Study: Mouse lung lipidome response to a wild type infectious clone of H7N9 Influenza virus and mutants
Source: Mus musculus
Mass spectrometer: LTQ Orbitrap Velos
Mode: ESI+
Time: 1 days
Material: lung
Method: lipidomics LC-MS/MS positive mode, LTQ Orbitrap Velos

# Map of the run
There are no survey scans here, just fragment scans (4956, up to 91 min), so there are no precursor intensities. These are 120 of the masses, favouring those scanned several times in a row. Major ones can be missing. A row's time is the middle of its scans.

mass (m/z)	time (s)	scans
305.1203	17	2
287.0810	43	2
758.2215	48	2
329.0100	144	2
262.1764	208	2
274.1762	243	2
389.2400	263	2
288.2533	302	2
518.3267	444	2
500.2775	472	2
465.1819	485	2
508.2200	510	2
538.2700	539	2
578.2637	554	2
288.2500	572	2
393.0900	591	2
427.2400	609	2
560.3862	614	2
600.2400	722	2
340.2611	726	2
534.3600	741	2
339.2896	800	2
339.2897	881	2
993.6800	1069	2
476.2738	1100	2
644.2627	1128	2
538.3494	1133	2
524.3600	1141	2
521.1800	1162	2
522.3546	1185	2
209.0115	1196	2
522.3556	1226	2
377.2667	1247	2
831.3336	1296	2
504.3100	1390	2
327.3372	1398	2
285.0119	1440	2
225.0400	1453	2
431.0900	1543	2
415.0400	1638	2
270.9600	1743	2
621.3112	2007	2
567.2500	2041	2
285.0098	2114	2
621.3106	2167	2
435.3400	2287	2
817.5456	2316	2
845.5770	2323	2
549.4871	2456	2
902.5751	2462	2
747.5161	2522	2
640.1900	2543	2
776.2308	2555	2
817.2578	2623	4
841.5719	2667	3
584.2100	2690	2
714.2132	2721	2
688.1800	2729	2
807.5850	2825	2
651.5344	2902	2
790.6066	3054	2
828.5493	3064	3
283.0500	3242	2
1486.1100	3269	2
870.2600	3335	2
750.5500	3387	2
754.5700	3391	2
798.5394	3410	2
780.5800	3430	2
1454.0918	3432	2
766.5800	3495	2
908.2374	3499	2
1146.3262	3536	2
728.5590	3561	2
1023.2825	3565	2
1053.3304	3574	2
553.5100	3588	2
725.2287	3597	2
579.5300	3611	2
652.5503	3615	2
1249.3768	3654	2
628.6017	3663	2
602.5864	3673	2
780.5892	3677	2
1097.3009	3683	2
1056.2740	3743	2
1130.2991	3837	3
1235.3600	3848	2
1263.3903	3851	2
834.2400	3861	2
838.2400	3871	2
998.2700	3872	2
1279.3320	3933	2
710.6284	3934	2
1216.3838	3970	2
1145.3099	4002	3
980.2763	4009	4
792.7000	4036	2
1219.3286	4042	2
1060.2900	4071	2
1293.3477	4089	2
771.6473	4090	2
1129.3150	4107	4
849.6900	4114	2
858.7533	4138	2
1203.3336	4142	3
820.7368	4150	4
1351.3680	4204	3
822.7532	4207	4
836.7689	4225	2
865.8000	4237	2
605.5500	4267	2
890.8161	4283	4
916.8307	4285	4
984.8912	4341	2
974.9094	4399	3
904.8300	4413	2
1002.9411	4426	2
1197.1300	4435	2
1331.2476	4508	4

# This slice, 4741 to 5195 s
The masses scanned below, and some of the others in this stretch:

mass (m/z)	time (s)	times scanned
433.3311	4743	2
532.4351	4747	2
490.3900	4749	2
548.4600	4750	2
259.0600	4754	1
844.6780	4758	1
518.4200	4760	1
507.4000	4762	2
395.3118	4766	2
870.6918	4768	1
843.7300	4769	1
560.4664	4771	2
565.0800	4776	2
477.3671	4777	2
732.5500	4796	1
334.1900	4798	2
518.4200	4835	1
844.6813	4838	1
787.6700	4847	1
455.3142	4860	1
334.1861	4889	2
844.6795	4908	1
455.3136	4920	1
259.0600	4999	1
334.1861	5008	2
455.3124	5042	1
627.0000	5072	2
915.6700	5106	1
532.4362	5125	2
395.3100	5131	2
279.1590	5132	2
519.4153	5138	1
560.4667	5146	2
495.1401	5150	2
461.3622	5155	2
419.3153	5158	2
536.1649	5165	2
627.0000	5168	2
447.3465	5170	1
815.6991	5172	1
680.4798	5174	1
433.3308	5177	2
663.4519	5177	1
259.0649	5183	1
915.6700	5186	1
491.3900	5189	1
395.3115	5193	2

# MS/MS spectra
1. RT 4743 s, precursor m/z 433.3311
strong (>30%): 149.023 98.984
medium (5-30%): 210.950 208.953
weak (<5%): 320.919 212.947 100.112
Best ion formula, uncertain: C27H45O4+. Some main peaks are unassigned, so the spectrum may be mixed.

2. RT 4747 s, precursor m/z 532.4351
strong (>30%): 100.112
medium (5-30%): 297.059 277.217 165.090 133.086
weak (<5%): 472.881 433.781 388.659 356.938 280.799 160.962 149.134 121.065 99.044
Best ion formula, uncertain: C33H58NO4+. This scan alone may not settle the call.
Assigned peaks: 277.217 C18H29O2+; 165.090 C10H13O2+; 100.112 C6H14N+

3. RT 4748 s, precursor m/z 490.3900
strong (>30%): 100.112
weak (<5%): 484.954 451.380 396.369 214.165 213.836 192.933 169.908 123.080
Best ion formula, uncertain: C30H52NO4+.
Assigned peaks: 100.112 C6H14N+

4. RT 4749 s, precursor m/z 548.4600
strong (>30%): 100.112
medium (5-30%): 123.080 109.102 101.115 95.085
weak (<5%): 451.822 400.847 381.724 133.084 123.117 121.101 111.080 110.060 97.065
Small ions: 109.102 C8H13+, 100.112 C6H14N+, 95.085 C7H11+.

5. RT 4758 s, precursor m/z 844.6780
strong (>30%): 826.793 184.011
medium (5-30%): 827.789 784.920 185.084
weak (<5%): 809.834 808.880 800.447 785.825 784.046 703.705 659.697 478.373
Best ion formula, uncertain: C48H95NO8P+. Some main peaks are unassigned, so the spectrum may be mixed.

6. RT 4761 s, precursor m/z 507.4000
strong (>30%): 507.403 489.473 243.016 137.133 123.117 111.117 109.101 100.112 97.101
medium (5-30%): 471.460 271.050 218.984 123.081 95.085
Small ions: 137.133 C10H17+, 123.117 C9H15+, 123.081 C8H11O+, 111.117 C8H15+, 109.101 C8H13+, 100.112 C6H14N+, 97.101 C7H13+, 95.085 C7H11+.

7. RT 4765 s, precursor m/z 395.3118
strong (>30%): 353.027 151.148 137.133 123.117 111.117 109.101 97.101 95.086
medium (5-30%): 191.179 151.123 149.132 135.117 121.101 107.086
Small ions: 151.148 C11H19+, 151.123 C9H15N2+, 149.132 C11H17+, 137.133 C10H17+, 135.117 C10H15+, 123.117 C9H15+, 121.101 C9H13+, 111.117 C8H15+, 109.101 C8H13+, 107.086 C8H11+, 97.101 C7H13+, 95.086 C7H11+.

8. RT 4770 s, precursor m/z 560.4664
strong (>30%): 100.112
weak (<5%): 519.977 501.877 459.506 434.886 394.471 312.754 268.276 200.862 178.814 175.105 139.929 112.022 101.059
Best ion formula, uncertain: C35H62NO4+.
Assigned peaks: 100.112 C6H14N+

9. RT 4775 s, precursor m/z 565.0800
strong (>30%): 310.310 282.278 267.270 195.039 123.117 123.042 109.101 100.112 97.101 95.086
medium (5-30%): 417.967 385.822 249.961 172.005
Best ion formula, uncertain: C16H27N2O16P2+. This scan alone may not settle the call.
Assigned peaks: 123.117 C9H15+; 109.101 C8H13+; 100.112 C6H14N+; 97.101 C7H13+; 95.086 C7H11+
Possible structures for C16H26N2O16P2 [M+H]+ (probability): dTDP-D-glucose, Cc1cn(C2CC(O)C(COP(=O)(O)OP(=O)(O)OC3OC(CO)C(O)C(O)C3O)O2)c(=O)[nH]c1=O: 0.24; not listed: 0.76

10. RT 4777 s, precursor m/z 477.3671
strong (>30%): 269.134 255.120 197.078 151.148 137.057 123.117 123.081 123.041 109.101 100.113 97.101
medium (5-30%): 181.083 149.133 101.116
Small ions: 151.148 C11H19+, 149.133 C11H17+, 123.117 C9H15+, 123.081 C8H11O+, 109.101 C8H13+, 100.113 C6H14N+, 97.101 C7H13+.

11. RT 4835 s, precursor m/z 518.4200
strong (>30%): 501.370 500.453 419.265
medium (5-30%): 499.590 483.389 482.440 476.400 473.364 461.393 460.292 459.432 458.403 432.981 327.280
Best ion formula, uncertain: C32H56NO4+. Some main peaks are unassigned, so the spectrum may be mixed.

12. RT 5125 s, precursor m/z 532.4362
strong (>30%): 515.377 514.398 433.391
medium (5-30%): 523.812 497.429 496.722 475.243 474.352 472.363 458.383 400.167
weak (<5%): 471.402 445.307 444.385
Best ion formula, uncertain: C33H58NO4+. This scan alone may not settle the call.

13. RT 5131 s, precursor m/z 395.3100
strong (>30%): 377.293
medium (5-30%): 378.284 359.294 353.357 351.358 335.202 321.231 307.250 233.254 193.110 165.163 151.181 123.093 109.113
Mass differences fit NH3 to 378.284. Small ions: 123.093 C7H11N2+.

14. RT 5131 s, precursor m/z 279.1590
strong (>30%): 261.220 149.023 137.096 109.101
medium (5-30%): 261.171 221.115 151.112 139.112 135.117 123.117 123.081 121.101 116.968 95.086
Ion C16H23O4+, likely [M+H]+ of C16H22O4; structure open.
Assigned peaks: 151.112 C10H15O+; 149.023 C8H5O3+; 139.112 C9H15O+; 137.096 C9H13O+; 135.117 C10H15+; 123.117 C9H15+; 123.081 C8H11O+; 121.101 C9H13+; 109.101 C8H13+; 95.086 C7H11+
Possible structures for C16H22O4 [M+H]+ (probability): Dibutyl phthalate, CCCCOC(=O)c1ccccc1C(=O)OCCCC: 0.20; MEHP, CCCCC(CC)COC(=O)c1ccccc1C(=O)O: 0.07; Diisobutyl phthalate, CC(C)COC(=O)c1ccccc1C(=O)OCC(C)C: 0.07; Octyl hydrogen phthalate, CCCCCCCCOC(=O)c1ccccc1C(=O)O: 0.05; not listed: 0.61

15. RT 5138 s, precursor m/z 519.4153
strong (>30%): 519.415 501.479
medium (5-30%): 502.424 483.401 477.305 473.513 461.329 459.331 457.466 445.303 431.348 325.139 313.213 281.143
Best ion formula, uncertain: C31H55N2O4+. This scan alone may not settle the call.

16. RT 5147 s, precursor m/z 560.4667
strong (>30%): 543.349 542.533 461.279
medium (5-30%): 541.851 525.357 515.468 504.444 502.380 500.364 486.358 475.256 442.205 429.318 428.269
Best ion formula, uncertain: C35H62NO4+. This scan alone may not settle the call. Some main peaks are unassigned, so the spectrum may be mixed.

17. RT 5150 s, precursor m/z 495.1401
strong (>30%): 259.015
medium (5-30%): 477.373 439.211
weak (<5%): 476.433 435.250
Candidate ion formulas, none certain: C25H23N2O9+ 0.09.

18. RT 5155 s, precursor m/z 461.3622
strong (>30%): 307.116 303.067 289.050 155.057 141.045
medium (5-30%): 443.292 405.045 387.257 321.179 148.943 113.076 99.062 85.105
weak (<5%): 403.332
Ion formula C29H49O4+; adduct and structure open. This scan alone may not settle the call. Some main peaks are unassigned, so the spectrum may be mixed.

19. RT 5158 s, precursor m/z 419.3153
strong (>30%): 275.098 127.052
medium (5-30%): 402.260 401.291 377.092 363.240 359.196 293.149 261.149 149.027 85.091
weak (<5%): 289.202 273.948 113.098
Best ion formula, uncertain: C26H43O4+. This scan alone may not settle the call. Some main peaks are unassigned, so the spectrum may be mixed.

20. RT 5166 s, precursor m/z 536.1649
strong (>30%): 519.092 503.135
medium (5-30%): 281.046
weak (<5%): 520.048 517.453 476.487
Likely siloxane background ion. This scan alone may not settle the call.

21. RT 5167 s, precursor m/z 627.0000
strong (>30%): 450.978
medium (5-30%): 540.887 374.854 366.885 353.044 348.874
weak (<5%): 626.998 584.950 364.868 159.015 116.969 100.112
Likely inorganic or metal-containing ion.

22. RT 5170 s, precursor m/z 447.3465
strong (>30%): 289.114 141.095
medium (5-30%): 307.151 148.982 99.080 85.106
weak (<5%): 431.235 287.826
Ion C28H47O4+, likely [M+H]+ of C28H46O4; structure open. Some main peaks are unassigned, so the spectrum may be mixed.

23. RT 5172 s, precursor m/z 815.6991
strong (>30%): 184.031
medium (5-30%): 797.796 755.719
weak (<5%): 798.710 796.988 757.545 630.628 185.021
Likely the lipid SM 42:1;O2 (C47H95N2O6P, [M+H]+).

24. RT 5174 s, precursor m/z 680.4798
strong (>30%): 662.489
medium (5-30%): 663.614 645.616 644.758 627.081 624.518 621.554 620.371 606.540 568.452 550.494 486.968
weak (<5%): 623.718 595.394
Best ion formula, uncertain: C42H67NO4P+. Another ion of the same compound would help confirm this. Some main peaks are unassigned, so the spectrum may be mixed.

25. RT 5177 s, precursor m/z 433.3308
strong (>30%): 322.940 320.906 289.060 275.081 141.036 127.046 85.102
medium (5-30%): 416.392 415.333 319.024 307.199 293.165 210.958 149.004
Best ion formula, uncertain: C27H45O4+. Some main peaks are unassigned, so the spectrum may be mixed.

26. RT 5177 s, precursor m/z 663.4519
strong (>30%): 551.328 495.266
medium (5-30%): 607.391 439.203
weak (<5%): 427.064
Likely Tris(2,4-di-tert-butylphenyl)phosphate, CC(C)(C)c1ccc(OP(=O)(Oc2ccc(C(C)(C)C)cc2C(C)(C)C)Oc2ccc(C(C)(C)C)cc2C(C)(C)C)c(C(C)(C)C)c1 (C42H63O4P, [M+H]+).
Assigned peaks: 607.391 C38H56O4P+ (C4H8 lost); 551.328 C34H48O4P+; 495.266 C30H40O4P+; 439.203 C26H32O4P+
Possible structures for C42H63O4P [M+H]+ (probability): Tris(2,4-di-tert-butylphenyl)phosphate, CC(C)(C)c1ccc(OP(=O)(Oc2ccc(C(C)(C)C)cc2C(C)(C)C)Oc2ccc(C(C)(C)C)cc2C(C)(C)C)c(C(C)(C)C)c1: 0.80; tris(3,5-ditert-butylphenyl) phosphate, CC(C)(C)c1cc(OP(=O)(Oc2cc(C(C)(C)C)cc(C(C)(C)C)c2)Oc2cc(C(C)(C)C)cc(C(C)(C)C)c2)cc(C(C)(C)C)c1: 0.04; not listed: 0.16

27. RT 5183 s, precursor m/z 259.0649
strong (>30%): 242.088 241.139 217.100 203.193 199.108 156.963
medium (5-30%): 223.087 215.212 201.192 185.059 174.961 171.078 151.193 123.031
No confident match or formula.

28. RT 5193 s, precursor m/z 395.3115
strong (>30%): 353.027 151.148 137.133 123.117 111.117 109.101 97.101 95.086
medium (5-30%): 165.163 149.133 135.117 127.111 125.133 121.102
Small ions: 165.163 C12H21+, 151.148 C11H19+, 149.133 C11H17+, 137.133 C10H17+, 135.117 C10H15+, 125.133 C9H17+, 123.117 C9H15+, 121.102 C9H13+, 111.117 C8H15+, 109.101 C8H13+, 97.101 C7H13+, 95.086 C7H11+.

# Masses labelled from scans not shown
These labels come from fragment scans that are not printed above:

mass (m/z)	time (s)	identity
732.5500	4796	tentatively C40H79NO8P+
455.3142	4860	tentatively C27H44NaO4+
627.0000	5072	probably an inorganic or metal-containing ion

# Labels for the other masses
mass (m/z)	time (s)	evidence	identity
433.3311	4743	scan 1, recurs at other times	tentatively C27H45O4+ (the spectrum may be mixed) (perhaps background, or a peak's tail)
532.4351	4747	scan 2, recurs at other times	tentatively C33H58NO4+ (perhaps background, or a peak's tail)
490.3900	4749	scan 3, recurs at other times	tentatively C30H52NO4+ (perhaps background, or a peak's tail)
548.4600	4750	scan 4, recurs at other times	unknown (perhaps background, or a peak's tail)
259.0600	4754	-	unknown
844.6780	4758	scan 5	tentatively C48H95NO8P+ (the spectrum may be mixed)
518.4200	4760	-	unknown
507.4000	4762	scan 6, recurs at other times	unknown (perhaps background, or a peak's tail)
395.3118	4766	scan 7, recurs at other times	unknown (perhaps background, or a peak's tail)
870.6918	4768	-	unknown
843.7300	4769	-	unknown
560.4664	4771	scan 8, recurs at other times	tentatively C35H62NO4+ (perhaps background, or a peak's tail)
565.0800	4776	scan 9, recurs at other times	tentatively C16H27N2O16P2+ (perhaps background, or a peak's tail)
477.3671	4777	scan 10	unknown
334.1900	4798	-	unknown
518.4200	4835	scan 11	tentatively C32H56NO4+ (the spectrum may be mixed)
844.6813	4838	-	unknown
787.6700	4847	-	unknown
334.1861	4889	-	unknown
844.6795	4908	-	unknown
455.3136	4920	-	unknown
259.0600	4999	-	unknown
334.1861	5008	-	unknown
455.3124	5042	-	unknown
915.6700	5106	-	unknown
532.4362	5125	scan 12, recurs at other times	tentatively C33H58NO4+ (perhaps background, or a peak's tail)
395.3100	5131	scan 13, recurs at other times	unknown (perhaps background, or a peak's tail)
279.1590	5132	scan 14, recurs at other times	probably C16H22O4 [M+H]+ (perhaps background, or a peak's tail)
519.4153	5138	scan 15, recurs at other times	tentatively C31H55N2O4+ (perhaps background, or a peak's tail)
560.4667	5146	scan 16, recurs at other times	tentatively C35H62NO4+ (the spectrum may be mixed) (perhaps background, or a peak's tail)
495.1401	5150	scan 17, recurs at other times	unknown (perhaps background, or a peak's tail)
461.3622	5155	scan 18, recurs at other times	probably C29H49O4+ (the spectrum may be mixed) (perhaps background, or a peak's tail)
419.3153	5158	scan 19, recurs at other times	tentatively C26H43O4+ (the spectrum may be mixed) (perhaps background, or a peak's tail)
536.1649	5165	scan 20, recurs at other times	probably a siloxane background ion (perhaps background, or a peak's tail)
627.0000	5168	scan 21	probably an inorganic or metal-containing ion
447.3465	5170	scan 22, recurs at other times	probably C28H46O4 [M+H]+ (the spectrum may be mixed) (perhaps background, or a peak's tail)
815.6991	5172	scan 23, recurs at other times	likely SM 42:1;O2, C47H95N2O6P [M+H]+ (perhaps background, or a peak's tail)
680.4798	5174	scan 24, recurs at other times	tentatively C42H67NO4P+ (the spectrum may be mixed) (perhaps background, or a peak's tail)
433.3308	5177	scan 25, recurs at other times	tentatively C27H45O4+ (the spectrum may be mixed) (perhaps background, or a peak's tail)
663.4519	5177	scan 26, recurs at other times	likely Tris(2,4-di-tert-butylphenyl)phosphate, C42H63O4P [M+H]+, usually a lab contaminant (perhaps background, or a peak's tail)
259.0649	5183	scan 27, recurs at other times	unknown (perhaps background, or a peak's tail)
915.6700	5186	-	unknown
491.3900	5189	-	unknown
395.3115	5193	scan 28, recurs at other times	unknown (perhaps background, or a peak's tail)